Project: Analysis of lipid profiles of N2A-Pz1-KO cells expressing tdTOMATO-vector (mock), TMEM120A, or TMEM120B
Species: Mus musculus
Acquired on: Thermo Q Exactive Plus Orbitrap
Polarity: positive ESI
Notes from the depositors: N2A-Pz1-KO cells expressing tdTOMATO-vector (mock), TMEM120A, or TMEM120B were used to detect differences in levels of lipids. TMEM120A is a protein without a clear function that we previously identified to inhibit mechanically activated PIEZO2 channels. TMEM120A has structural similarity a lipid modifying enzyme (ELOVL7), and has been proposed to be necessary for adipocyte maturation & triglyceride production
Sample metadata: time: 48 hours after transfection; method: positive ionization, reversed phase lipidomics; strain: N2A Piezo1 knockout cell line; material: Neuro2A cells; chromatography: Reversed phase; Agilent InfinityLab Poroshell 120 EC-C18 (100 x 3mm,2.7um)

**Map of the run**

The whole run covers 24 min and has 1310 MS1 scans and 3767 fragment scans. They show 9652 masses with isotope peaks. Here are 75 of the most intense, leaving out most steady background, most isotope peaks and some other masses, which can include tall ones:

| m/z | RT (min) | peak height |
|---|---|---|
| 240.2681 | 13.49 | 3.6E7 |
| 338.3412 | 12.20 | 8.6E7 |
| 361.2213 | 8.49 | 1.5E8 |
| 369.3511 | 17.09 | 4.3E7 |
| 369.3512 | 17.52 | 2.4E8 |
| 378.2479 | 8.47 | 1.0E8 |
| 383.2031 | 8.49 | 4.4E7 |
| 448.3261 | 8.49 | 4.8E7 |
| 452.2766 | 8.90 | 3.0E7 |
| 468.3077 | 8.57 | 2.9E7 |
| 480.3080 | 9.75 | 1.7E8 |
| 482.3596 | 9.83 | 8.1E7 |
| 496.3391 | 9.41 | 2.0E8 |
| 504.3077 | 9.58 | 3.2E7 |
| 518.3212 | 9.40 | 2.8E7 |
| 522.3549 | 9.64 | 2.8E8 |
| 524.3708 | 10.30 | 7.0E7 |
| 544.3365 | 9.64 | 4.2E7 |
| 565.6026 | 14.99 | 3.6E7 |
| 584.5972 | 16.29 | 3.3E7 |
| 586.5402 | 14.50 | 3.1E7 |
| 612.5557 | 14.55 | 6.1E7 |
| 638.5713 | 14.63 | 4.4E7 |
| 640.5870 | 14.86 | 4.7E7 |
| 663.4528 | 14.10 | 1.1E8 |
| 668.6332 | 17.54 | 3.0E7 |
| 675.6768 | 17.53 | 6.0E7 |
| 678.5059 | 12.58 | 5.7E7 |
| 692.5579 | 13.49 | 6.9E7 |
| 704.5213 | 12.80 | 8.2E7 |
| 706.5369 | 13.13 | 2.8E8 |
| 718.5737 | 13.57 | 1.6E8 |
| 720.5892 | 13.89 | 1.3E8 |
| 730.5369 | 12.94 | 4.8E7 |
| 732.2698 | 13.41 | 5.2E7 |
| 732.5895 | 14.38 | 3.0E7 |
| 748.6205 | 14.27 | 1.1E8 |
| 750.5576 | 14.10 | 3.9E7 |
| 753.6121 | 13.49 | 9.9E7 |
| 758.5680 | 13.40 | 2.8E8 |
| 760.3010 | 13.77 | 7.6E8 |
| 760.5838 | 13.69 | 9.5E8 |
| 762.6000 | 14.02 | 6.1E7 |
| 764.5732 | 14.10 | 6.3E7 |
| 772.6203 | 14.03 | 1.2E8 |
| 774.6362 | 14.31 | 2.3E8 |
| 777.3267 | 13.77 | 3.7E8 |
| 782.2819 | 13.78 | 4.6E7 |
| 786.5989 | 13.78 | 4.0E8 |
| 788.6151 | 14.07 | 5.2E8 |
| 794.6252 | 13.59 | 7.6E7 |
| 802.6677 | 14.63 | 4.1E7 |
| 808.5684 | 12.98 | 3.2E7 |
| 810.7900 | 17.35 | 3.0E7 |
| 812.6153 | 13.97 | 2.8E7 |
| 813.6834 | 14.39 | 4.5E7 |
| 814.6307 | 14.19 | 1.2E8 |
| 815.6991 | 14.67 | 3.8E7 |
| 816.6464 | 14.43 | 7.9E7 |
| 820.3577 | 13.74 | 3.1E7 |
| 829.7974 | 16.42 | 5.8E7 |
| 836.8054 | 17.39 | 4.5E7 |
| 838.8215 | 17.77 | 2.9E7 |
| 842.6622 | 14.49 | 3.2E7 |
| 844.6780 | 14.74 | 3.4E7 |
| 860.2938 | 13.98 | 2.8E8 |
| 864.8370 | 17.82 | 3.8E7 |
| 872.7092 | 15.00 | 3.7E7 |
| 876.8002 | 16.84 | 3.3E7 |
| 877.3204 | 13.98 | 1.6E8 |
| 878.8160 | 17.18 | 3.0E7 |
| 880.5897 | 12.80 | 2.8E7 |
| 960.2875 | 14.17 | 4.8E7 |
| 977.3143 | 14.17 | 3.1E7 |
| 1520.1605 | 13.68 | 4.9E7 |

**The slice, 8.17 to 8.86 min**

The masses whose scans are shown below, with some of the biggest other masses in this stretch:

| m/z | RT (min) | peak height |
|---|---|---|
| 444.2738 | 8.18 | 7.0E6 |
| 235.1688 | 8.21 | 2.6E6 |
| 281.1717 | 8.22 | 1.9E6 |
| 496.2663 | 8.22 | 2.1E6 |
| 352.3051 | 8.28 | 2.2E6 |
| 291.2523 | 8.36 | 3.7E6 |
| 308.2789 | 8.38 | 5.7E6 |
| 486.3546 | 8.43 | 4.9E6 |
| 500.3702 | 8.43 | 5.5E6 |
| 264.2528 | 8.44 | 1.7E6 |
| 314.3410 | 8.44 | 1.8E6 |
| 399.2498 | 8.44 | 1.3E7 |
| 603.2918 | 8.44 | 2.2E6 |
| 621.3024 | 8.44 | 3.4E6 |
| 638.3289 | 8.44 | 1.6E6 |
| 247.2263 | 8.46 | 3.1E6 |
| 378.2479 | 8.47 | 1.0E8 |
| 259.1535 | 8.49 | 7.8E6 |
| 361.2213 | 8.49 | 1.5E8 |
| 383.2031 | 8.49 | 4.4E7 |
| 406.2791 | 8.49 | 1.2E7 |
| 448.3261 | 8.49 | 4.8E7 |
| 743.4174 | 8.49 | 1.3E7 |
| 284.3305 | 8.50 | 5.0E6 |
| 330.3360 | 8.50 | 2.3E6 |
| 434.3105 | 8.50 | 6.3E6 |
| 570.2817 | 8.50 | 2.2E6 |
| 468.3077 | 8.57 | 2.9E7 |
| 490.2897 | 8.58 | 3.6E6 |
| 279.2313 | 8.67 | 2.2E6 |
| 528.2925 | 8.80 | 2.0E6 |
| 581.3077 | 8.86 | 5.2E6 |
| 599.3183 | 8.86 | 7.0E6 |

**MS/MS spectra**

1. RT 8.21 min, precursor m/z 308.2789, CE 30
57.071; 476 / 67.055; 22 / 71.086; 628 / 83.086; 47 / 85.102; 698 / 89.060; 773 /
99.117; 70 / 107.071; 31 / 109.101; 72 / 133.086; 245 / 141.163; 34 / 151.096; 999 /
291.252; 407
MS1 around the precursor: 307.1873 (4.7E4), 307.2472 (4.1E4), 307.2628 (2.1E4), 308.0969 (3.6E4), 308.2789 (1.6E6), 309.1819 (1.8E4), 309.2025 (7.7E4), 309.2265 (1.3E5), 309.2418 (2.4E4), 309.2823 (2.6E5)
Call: C16H38NO4+; most likely C16H34O4 as [M+NH4]+. No structure assigned. Confidence 0.96. Class: Organooxygen compounds.
Peak formulas, by exact mass:
  151.096 C6H15O4+
  109.101 C8H13+
  99.117 C7H15+
  85.102 C6H13+
  83.086 C6H11+
  71.086 C5H11+
  57.071 C4H9+
Structure candidates for C16H34O4 [M+NH4]+, most likely first:
  2-[2-(2-decoxyethoxy)ethoxy]ethanol, CCCCCCCCCCOCCOCCOCCO 49%
  2-[2-[2-(8-methylnonoxy)ethoxy]ethoxy]ethanol, CC(C)CCCCCCCOCCOCCOCCO 14%
  2-[2-[2-(3-methylnonoxy)ethoxy]ethoxy]ethanol, CCCCCCC(C)CCOCCOCCOCCO 6%
  2-[2-[2-(7-methylnonoxy)ethoxy]ethoxy]ethanol, CCC(C)CCCCCCOCCOCCOCCO 4%
  other 27%

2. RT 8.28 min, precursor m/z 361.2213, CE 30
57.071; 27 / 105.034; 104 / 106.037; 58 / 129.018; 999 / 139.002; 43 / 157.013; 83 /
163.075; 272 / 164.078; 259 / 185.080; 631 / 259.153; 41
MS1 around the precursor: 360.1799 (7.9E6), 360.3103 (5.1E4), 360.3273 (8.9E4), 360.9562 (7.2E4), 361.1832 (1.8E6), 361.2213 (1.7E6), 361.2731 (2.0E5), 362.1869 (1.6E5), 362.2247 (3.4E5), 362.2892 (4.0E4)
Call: [M+H]+ of C18H32O7: Tributyl citrate, CCCCOC(=O)CC(O)(CC(=O)OCCCC)C(=O)OCCCC, or an isomer much like it. Confidence 0.99.
Peak formulas, by exact mass:
  185.080 C9H13O4+
  163.075 C10H11O2+
  157.013 C6H5O5+
  129.018 C5H5O4+
  105.034 C7H5O+
Structure candidates for C18H32O7 [M+H]+, most likely first:
  Tributyl citrate, CCCCOC(=O)CC(O)(CC(=O)OCCCC)C(=O)OCCCC 39%
  dibutyl 2-(1-butylperoxyethenyl)-2-hydroxybutanedioate, C=C(OOCCCC)C(O)(CC(=O)OCCCC)C(=O)OCCCC 10%
  tris(2-methylpropyl) 2-hydroxypropane-1,2,3-tricarboxylate, CC(C)COC(=O)CC(O)(CC(=O)OCC(C)C)C(=O)OCC(C)C 7%
  other 44%

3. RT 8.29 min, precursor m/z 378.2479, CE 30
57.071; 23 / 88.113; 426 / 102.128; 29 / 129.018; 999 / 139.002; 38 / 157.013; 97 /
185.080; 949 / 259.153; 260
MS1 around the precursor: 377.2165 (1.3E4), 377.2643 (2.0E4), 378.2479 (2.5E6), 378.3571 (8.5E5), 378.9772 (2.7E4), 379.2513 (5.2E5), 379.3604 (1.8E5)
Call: Elutes with scan 2, and together they fit one molecule, C18H32O7, as [M+H]+ there and [M+NH4]+ here. That would make the ion C18H36NO7+.
Peak formulas, by exact mass:
  185.080 C9H13O4+
  157.013 C6H5O5+
  129.018 C5H5O4+

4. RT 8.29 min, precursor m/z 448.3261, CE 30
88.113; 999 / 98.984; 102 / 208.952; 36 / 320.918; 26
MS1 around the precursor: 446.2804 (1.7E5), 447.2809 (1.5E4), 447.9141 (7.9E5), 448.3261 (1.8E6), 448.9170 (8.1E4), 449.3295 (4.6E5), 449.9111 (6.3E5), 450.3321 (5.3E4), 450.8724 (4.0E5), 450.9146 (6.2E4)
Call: Small ions: 88.113 C5H14N+. Formula candidates: C23H46NO7+ 0.63.

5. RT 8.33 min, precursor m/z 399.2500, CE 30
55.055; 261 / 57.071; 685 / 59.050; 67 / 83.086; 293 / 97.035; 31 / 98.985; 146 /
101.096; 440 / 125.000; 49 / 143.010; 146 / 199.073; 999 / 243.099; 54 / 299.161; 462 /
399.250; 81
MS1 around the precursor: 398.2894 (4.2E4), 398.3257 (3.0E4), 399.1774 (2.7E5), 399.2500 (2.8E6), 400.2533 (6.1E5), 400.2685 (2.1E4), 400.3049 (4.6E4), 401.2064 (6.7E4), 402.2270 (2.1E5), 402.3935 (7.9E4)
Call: Best structure, with high confidence: Tri(butoxyethyl)phosphate, CCCCOCCOP(=O)(OCCOCCCC)OCCOCCCC (C18H39O7P, [M+H]+). Confidence 0.97. Class: Organic phosphoric acids and derivatives.
Peak formulas, by exact mass:
  399.250 precursor
  243.099 C8H20O6P+
  199.073 C6H16O5P+
  143.010 C2H8O5P+
  125.000 C2H6O4P+
  101.096 C6H13O+ (piece *CCOCCCC)
  98.985 H4O4P+
  83.086 C6H11+
  59.050 C3H7O+
  57.071 C4H9+ (piece *CCCC)
  55.055 C4H7+
Structure candidates for C18H39O7P [M+H]+, most likely first:
  Tri(butoxyethyl)phosphate, CCCCOCCOP(=O)(OCCOCCCC)OCCOCCCC 97%
  other 3%

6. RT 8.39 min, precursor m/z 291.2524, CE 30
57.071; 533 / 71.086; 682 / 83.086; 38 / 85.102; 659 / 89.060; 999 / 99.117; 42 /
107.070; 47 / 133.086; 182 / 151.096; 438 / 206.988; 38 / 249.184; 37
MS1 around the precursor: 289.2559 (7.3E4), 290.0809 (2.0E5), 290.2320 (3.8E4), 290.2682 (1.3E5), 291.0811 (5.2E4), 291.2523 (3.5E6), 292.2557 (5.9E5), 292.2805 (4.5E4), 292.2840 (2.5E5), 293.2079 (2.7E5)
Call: Appears at about the same time as scan 1, and together they fit one molecule, C16H34O4, as [M+NH4]+ there and [M+H]+ here. Tentatively 2-[2-(2-decoxyethoxy)ethoxy]ethanol, CCCCCCCCCCOCCOCCOCCO or a related isomer (C16H34O4, [M+H]+). Confidence 0.54. Class: Organooxygen compounds.
Peak formulas, by exact mass:
  151.096 C6H15O4+
  107.070 C4H11O3+
  99.117 C7H15+
  85.102 C6H13+
  71.086 C5H11+
  57.071 C4H9+

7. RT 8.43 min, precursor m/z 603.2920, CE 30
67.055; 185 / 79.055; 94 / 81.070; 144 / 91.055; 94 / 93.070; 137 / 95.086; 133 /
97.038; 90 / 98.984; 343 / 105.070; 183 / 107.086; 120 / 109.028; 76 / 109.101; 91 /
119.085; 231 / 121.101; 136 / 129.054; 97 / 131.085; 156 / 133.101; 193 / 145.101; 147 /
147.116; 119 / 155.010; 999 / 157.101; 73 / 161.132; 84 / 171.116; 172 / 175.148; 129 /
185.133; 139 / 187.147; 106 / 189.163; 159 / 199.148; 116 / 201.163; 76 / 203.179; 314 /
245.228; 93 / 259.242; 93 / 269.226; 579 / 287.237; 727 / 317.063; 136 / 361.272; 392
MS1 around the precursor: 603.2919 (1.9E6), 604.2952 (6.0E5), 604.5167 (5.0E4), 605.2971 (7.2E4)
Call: Best ion formula, uncertain: C29H48O11P+. Confidence 0.69.
Peak formulas, by exact mass:
  317.063 C9H18O10P+
  287.237 C20H31O+
  259.242 C19H31+
  245.228 C18H29+
  201.163 C15H21+
  199.148 C15H19+
  189.163 C14H21+
  185.133 C14H17+
  175.148 C13H19+
  161.132 C12H17+
  157.101 C12H13+
  155.010 C3H8O5P+
  147.116 C11H15+
  145.101 C11H13+
  133.101 C10H13+
  131.085 C10H11+
  129.054 C6H9O3+
  121.101 C9H13+
  119.085 C9H11+
  109.101 C8H13+
  109.028 C6H5O2+
  107.086 C8H11+
  105.070 C8H9+
  98.984 H4O4P+
  95.086 C7H11+
  93.070 C7H9+
  91.055 C7H7+
  81.070 C6H9+
  79.055 C6H7+
  67.055 C5H7+

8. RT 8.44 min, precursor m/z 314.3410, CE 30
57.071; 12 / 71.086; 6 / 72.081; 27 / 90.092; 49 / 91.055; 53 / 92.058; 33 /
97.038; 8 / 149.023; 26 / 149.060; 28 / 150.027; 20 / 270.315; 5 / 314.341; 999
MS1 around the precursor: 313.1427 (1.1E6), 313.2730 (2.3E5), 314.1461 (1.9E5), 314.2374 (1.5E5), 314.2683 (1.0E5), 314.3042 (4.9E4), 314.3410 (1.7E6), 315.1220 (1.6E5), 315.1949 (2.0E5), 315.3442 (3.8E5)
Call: Best ion formula, uncertain: C20H44NO+.

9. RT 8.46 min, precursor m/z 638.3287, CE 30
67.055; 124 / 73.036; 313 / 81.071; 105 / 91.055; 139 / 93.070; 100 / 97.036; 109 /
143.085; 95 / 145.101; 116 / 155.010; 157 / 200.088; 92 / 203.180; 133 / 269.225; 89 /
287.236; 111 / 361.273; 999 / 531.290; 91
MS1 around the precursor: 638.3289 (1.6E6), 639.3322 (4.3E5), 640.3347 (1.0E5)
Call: The ion is C29H53NO12P+. This ion alone may not settle the call.

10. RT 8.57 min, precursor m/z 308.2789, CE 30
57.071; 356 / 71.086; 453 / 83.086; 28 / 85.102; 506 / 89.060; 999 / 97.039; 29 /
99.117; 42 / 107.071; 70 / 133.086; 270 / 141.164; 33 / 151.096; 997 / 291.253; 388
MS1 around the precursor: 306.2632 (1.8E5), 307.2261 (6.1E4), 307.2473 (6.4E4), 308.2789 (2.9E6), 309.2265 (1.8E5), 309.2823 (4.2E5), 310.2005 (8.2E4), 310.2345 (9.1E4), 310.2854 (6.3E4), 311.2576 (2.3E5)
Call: Elutes with scan 6, and together they fit one molecule, C16H34O4, as [M+H]+ there and [M+NH4]+ here. That would make the ion C16H38NO4+.
Peak formulas, by exact mass:
  151.096 C6H15O4+
  107.071 C4H11O3+
  99.117 C7H15+
  85.102 C6H13+
  71.086 C5H11+
  57.071 C4H9+
Structure candidates for C16H34O4 [M+NH4]+, most likely first:
  2-[2-(2-decoxyethoxy)ethoxy]ethanol, CCCCCCCCCCOCCOCCOCCO 49%
  2-[2-[2-(8-methylnonoxy)ethoxy]ethoxy]ethanol, CC(C)CCCCCCCOCCOCCOCCO 14%
  2-[2-[2-(3-methylnonoxy)ethoxy]ethoxy]ethanol, CCCCCCC(C)CCOCCOCCOCCO 6%
  2-[2-[2-(7-methylnonoxy)ethoxy]ethoxy]ethanol, CCC(C)CCCCCCOCCOCCOCCO 4%
  other 27%

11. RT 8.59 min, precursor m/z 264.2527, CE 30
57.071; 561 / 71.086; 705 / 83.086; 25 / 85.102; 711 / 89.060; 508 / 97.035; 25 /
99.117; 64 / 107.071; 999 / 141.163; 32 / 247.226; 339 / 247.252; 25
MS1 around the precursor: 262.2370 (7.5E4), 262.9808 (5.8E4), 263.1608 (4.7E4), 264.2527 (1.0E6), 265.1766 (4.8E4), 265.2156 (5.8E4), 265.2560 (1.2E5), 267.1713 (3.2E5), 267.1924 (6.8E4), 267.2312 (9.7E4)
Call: C14H34NO3+; most likely C14H30O3 as [M+NH4]+. No structure assigned. Confidence 0.96.
Peak formulas, by exact mass:
  107.071 C4H11O3+
  99.117 C7H15+
  85.102 C6H13+
  71.086 C5H11+
  57.071 C4H9+
Structure candidates for C14H30O3 [M+NH4]+, most likely first:
  2-(2-decoxyethoxy)ethanol, CCCCCCCCCCOCCOCCO 24%
  2-[2-(8-methylnonoxy)ethoxy]ethanol, CC(C)CCCCCCCOCCOCCO 8%
  2-[2-(7-methylnonoxy)ethoxy]ethanol, CCC(C)CCCCCCOCCOCCO 4%
  other 64%

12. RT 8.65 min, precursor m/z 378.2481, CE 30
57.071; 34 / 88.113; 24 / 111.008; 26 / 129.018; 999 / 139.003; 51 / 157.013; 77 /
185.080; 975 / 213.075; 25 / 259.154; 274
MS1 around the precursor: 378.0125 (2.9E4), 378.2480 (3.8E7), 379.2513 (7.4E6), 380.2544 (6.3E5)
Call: This mass peaks at the same time as that of scan 2, and the two masses fit one molecule, C18H32O7, as [M+H]+ there and [M+NH4]+ here. Tributyl citrate, C18H32O7, [M+NH4]+, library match (level 2). SMILES CCCCOC(=O)CC(O)(CC(=O)OCCCC)C(=O)OCCCC. (Organic acids and derivatives > Carboxylic acids and derivatives).
Peak formulas, by exact mass:
  185.080 C9H13O4+
  157.013 C6H5O5+
  129.018 C5H5O4+
  111.008 C5H3O3+
  57.071 C4H9+ (piece *CCCC)

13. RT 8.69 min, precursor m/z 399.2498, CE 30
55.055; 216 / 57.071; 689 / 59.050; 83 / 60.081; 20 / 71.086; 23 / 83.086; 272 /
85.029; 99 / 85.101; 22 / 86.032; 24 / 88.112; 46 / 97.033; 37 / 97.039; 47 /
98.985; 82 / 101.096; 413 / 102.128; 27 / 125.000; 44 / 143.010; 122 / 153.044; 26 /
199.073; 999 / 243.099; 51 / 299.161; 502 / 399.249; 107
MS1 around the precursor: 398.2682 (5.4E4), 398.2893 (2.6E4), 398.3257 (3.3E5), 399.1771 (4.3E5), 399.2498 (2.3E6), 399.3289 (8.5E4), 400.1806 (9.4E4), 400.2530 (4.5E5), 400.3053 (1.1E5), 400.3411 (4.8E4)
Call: Best structure, with high confidence: Tri(butoxyethyl)phosphate, CCCCOCCOP(=O)(OCCOCCCC)OCCOCCCC (C18H39O7P, [M+H]+). Confidence 0.97. Class: Organic phosphoric acids and derivatives.
Peak formulas, by exact mass:
  399.249 precursor
  243.099 C8H20O6P+
  199.073 C6H16O5P+
  143.010 C2H8O5P+
  125.000 C2H6O4P+
  101.096 C6H13O+ (piece *CCOCCCC)
  98.985 H4O4P+
  85.029 C4H5O2+
  83.086 C6H11+
  59.050 C3H7O+
  57.071 C4H9+ (piece *CCCC)
  55.055 C4H7+
Structure candidates for C18H39O7P [M+H]+, most likely first:
  Tri(butoxyethyl)phosphate, CCCCOCCOP(=O)(OCCOCCCC)OCCOCCCC 97%
  other 3%

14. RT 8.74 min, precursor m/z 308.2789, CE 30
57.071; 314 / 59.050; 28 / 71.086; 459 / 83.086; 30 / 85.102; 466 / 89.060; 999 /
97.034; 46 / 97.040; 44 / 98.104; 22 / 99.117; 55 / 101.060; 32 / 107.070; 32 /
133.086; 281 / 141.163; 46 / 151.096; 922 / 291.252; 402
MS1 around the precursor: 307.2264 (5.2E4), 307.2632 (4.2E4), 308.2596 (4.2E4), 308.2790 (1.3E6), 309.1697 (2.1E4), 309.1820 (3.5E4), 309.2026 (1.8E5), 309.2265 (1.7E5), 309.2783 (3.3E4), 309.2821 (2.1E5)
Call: This mass peaks at the same time as that of scan 6, and the two masses fit one molecule, C16H34O4, as [M+H]+ there and [M+NH4]+ here. So this ion is probably C16H38NO4+.
Peak formulas, by exact mass:
  151.096 C6H15O4+
  141.163 C10H21+
  99.117 C7H15+
  85.102 C6H13+
  71.086 C5H11+
  57.071 C4H9+
Structure candidates for C16H34O4 [M+NH4]+, most likely first:
  2-[2-(2-decoxyethoxy)ethoxy]ethanol, CCCCCCCCCCOCCOCCOCCO 49%
  2-[2-[2-(8-methylnonoxy)ethoxy]ethoxy]ethanol, CC(C)CCCCCCCOCCOCCOCCO 14%
  2-[2-[2-(3-methylnonoxy)ethoxy]ethoxy]ethanol, CCCCCCC(C)CCOCCOCCOCCO 6%
  2-[2-[2-(7-methylnonoxy)ethoxy]ethoxy]ethanol, CCC(C)CCCCCCOCCOCCOCCO 4%
  other 27%

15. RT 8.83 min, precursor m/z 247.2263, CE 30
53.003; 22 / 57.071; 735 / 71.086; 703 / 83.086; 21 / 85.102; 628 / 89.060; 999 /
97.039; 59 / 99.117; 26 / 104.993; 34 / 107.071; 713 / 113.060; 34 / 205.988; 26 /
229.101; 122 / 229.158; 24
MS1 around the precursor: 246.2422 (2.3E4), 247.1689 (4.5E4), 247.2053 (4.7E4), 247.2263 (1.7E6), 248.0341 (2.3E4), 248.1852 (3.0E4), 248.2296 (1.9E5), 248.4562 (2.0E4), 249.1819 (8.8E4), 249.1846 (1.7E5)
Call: This mass peaks at the same time as that of scan 11, and the two masses fit one molecule, C14H30O3, as [M+NH4]+ there and [M+H]+ here. Tentatively 2-(2-decoxyethoxy)ethanol, CCCCCCCCCCOCCOCCO or a related isomer (C14H30O3, [M+H]+). Confidence 0.69. Class: Organooxygen compounds.
Peak formulas, by exact mass:
  107.071 C4H11O3+
  85.102 C6H13+
  71.086 C5H11+
  57.071 C4H9+

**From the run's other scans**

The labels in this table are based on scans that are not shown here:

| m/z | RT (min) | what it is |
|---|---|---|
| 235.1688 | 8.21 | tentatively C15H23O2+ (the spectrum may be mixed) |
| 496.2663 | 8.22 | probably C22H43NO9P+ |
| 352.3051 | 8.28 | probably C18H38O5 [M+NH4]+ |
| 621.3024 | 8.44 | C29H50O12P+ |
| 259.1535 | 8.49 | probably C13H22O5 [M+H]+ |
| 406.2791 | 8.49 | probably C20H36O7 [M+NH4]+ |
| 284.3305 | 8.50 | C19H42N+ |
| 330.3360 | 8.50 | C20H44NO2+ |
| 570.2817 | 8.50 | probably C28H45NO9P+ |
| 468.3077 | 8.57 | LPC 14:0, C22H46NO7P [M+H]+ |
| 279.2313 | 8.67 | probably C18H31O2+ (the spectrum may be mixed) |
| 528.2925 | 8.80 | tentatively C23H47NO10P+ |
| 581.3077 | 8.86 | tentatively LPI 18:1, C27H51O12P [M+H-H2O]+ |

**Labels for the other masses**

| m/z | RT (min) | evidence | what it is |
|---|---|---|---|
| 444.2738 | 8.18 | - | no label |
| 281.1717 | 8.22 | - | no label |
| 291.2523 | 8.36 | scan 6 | tentatively 2-[2-(2-decoxyethoxy)ethoxy]ethanol or an isomer, C16H34O4 [M+H]+, usually a lab contaminant |
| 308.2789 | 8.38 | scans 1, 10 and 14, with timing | probably [M+NH4]+ of the molecule that gives 291.2523 (tentatively 2-[2-(2-decoxyethoxy)ethoxy]ethanol or an isomer), usually a lab contaminant |
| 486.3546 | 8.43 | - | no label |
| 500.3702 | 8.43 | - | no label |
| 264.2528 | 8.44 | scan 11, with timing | probably [M+NH4]+ of the molecule that gives 247.2263 (tentatively 2-(2-decoxyethoxy)ethanol or an isomer), usually a lab contaminant |
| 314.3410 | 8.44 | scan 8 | tentatively C20H44NO+ |
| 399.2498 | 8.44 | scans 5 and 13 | Tri(butoxyethyl)phosphate, C18H39O7P [M+H]+, usually a lab contaminant |
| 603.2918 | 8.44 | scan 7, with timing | probably [M+H-H2O]+ of the molecule that gives 621.3024 (C29H49O12P) |
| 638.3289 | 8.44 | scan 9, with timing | probably [M+NH4]+ of the molecule that gives 621.3024 (C29H49O12P) |
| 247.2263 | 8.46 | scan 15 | tentatively 2-(2-decoxyethoxy)ethanol or an isomer, C14H30O3 [M+H]+, usually a lab contaminant |
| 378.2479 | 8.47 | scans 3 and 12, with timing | probably [M+NH4]+ of the molecule that gives 361.2213 (Tributyl citrate or an isomer), usually a lab contaminant |
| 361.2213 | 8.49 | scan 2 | Tributyl citrate or an isomer, C18H32O7 [M+H]+, usually a lab contaminant |
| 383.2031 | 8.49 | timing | probably [M+Na]+ of the molecule that gives 361.2213 (Tributyl citrate or an isomer), usually a lab contaminant |
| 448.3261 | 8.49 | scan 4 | no label |
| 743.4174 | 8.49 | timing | probably [2M+Na]+ of the molecule that gives 361.2213 (Tributyl citrate or an isomer), usually a lab contaminant |
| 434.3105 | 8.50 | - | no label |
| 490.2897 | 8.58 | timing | probably [M+Na]+ of the molecule that gives 468.3077 (LPC 14:0) |
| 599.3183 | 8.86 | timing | probably [M+H]+ of the molecule that gives 581.3077 (tentatively LPI 18:1) |

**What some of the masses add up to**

- At 8.36 min, 2 masses probably come from one molecule, tentatively 2-[2-(2-decoxyethoxy)ethoxy]ethanol or an isomer (C16H34O4), usually a lab contaminant: 291.2523 [M+H]+ and 308.2789 [M+NH4]+.
- At 8.44 min, 3 masses probably come from one molecule, C29H49O12P: 621.3024 [M+H]+, 638.3289 [M+NH4]+ and 603.2918 [M+H-H2O]+.
- At 8.46 min, 2 masses probably come from one molecule, tentatively 2-(2-decoxyethoxy)ethanol or an isomer (C14H30O3), usually a lab contaminant: 247.2263 [M+H]+ and 264.2528 [M+NH4]+.
- At 8.49 min, 4 masses probably come from one molecule, Tributyl citrate or an isomer (C18H32O7), usually a lab contaminant: 361.2213 [M+H]+, 383.2031 [M+Na]+, 378.2479 [M+NH4]+ and 743.4174 [2M+Na]+.
- At 8.57 min, 2 masses probably come from one molecule, LPC 14:0 (C22H46NO7P): 468.3077 [M+H]+ and 490.2897 [M+Na]+.
- At 8.86 min, 2 masses probably come from one molecule, tentatively LPI 18:1 (C27H51O12P): 581.3077 [M+H-H2O]+ and 599.3183 [M+H]+.